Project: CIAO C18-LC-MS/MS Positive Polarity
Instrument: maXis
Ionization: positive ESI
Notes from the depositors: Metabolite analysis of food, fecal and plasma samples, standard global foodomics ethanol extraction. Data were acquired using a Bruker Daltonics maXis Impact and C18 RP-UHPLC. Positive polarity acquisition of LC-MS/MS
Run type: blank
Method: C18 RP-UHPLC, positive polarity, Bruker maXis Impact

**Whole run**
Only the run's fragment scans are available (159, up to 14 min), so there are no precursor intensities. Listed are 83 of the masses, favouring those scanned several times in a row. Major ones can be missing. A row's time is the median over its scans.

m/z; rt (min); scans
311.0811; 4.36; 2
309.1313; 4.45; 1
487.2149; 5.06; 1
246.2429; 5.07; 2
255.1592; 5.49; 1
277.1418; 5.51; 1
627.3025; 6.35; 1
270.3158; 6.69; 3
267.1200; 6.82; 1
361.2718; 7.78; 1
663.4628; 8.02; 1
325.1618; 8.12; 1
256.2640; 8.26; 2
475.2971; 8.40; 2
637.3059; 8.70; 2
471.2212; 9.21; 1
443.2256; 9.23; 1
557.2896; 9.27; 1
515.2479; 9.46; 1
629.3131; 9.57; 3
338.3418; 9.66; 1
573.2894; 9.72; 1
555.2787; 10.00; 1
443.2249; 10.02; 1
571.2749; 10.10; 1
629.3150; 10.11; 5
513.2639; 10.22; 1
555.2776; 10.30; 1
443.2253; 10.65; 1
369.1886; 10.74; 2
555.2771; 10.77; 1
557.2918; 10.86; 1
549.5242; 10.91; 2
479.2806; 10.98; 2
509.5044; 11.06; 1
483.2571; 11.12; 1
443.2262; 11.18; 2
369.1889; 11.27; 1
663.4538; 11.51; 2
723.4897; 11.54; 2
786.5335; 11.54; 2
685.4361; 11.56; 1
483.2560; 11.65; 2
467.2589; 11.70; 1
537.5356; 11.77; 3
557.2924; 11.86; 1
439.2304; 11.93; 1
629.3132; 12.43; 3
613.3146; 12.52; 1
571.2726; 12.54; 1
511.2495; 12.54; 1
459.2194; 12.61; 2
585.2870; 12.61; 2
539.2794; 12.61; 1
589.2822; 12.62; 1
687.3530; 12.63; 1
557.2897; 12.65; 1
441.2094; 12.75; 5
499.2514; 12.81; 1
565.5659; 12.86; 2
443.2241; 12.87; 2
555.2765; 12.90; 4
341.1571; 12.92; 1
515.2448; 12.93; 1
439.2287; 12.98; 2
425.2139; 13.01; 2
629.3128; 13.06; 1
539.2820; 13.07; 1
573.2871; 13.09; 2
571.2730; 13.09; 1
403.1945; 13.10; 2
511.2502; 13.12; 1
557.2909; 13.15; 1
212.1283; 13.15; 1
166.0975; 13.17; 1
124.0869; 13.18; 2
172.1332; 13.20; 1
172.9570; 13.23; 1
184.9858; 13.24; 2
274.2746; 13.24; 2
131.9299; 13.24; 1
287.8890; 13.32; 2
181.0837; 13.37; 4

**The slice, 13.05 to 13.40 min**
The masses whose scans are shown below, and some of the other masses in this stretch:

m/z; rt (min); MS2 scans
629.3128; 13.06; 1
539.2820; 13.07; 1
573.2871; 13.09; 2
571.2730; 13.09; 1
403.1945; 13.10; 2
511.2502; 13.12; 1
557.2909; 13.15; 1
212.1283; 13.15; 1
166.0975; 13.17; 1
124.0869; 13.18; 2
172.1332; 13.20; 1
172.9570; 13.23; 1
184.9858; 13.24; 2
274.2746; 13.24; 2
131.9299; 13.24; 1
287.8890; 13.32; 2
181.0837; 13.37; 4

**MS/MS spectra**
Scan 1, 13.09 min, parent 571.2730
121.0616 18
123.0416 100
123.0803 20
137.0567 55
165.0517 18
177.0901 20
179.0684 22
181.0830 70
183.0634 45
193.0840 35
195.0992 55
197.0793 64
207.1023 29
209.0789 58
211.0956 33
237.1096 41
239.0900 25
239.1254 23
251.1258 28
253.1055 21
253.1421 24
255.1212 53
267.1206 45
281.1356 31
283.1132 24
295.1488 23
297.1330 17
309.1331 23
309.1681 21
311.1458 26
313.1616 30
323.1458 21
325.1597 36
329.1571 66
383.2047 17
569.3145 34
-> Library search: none. Candidate ion formulas, none certain: C26H44NaO12+ 0.13.

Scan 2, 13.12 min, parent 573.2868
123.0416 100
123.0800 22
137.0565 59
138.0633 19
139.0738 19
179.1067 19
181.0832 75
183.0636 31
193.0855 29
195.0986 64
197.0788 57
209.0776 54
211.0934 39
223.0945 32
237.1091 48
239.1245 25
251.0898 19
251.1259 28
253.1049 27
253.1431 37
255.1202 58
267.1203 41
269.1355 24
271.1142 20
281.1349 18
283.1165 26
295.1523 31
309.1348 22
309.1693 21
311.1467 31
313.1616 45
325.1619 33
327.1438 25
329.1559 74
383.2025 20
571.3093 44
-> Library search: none. Candidate ion formulas, none certain: C26H46NaO12+ 0.09.

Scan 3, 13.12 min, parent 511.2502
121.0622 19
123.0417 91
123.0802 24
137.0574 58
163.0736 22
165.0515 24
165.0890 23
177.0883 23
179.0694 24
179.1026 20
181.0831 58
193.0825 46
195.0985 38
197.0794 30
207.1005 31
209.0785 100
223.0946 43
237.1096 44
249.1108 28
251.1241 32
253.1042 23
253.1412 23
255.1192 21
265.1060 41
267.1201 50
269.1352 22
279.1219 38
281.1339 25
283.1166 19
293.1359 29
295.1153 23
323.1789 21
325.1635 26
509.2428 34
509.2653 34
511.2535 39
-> Tentative composition C22H35N6O8+. This spectrum alone may not be enough to confirm it.
Ranked candidates for C22H34N6O8 [M+H]+:
CC(NC(=O)C1CCCN1C(=O)CNC(=O)C1CC(O)CN1C(=O)C1CCCN1C(=O)CN)C(=O)O: 0.45
something else: 0.55
Peak formulas, by exact mass:
511.2535: C22H35N6O8+ precursor
253.1412: C10H17N6O2+
207.1005: C12H15O3+
165.0890: C6H9N6+
121.0622: C6H7N3+•

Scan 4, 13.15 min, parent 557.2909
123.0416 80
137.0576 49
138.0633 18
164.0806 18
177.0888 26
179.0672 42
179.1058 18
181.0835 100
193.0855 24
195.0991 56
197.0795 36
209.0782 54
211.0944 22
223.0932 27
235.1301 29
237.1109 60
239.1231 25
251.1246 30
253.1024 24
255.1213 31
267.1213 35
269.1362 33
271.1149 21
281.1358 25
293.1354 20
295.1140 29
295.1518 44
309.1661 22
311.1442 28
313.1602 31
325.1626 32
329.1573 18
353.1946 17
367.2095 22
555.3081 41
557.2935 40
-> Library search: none. Candidate ion formulas, none certain: C26H46NaO11+ 0.09.

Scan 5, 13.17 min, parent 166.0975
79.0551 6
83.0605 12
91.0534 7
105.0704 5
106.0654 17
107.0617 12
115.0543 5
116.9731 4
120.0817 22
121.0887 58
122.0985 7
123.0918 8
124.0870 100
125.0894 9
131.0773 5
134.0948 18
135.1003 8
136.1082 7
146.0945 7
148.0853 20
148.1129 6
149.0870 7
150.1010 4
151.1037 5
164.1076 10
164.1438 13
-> Ion C8H12N3O+, likely [M+H]+ of C8H11N3O; structure open.

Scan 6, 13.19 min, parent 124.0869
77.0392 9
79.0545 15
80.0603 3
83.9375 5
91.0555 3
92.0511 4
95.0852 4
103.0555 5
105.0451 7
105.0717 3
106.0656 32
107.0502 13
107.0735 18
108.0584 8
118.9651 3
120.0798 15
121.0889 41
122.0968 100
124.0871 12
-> Ion formula C6H10N3+; adduct and structure open. Possibly formed in the source. Some main peaks are unassigned, so the spectrum may be mixed.

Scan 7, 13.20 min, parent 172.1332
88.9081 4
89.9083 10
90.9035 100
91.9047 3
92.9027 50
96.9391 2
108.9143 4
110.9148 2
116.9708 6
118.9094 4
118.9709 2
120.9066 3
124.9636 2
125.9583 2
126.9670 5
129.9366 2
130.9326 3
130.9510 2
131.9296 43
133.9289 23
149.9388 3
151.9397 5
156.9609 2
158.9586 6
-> Tentative composition C9H18NO2+. Some main peaks are unassigned, so the spectrum may be mixed.

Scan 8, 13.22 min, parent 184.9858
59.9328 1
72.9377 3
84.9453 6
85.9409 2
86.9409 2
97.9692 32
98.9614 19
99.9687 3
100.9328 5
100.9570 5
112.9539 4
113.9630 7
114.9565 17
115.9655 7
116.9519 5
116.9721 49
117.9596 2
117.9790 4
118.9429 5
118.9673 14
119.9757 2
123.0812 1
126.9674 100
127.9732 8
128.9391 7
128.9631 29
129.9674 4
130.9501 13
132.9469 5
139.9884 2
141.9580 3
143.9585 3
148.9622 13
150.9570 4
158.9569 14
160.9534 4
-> Likely inorganic or metal-containing ion.

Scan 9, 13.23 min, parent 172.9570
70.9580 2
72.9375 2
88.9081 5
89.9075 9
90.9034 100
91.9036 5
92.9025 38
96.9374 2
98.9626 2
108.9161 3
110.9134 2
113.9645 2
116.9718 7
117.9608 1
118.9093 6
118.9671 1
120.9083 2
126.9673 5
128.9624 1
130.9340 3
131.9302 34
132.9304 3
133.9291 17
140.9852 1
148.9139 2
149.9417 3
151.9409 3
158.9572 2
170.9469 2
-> Likely inorganic or metal-containing ion.

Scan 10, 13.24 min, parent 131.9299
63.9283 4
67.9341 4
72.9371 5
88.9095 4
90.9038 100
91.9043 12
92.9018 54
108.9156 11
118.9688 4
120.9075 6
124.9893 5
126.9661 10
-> Likely inorganic or metal-containing ion.

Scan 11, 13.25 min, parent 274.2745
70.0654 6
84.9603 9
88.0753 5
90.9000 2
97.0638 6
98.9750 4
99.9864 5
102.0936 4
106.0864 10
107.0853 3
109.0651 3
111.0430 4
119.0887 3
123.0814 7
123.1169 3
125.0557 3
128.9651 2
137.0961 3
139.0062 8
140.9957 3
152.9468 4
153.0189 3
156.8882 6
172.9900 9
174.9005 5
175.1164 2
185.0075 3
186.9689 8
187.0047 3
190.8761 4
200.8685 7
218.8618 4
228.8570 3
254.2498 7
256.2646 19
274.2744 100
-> Tentative composition C16H36NO2+.

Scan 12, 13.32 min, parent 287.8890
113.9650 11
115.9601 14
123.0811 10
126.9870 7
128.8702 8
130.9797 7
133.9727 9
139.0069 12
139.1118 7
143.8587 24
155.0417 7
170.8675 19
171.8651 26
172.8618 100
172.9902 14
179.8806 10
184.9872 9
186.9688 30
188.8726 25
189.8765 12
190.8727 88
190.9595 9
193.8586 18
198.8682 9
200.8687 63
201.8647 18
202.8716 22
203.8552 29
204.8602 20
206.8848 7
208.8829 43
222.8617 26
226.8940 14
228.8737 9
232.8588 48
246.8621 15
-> Likely inorganic or metal-containing ion.

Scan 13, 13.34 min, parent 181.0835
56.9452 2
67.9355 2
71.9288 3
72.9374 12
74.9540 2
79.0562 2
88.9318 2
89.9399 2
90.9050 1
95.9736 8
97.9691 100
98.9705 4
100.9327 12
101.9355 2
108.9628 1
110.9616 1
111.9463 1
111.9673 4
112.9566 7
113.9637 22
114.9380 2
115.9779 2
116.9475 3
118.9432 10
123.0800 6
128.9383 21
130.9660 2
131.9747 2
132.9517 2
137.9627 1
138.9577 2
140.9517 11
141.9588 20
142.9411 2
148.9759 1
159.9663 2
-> Likely inorganic or metal-containing ion.

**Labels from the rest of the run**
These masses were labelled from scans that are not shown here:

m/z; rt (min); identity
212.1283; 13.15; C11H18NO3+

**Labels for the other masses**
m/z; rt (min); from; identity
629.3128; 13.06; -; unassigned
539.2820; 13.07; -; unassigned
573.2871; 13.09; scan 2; unassigned
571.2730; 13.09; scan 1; unassigned
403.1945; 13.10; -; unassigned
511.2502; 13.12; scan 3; tentatively C22H35N6O8+
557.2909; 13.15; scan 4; unassigned
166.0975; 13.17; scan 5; probably C8H11N3O [M+H]+
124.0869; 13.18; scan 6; probably C6H10N3+ (the spectrum may be mixed)
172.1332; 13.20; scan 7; tentatively C9H18NO2+ (the spectrum may be mixed)
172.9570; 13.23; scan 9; probably an inorganic or metal-containing ion
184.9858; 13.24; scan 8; probably an inorganic or metal-containing ion
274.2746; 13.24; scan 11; tentatively C16H36NO2+
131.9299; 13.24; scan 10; probably an inorganic or metal-containing ion
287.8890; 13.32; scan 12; probably an inorganic or metal-containing ion
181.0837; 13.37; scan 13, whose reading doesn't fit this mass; unassigned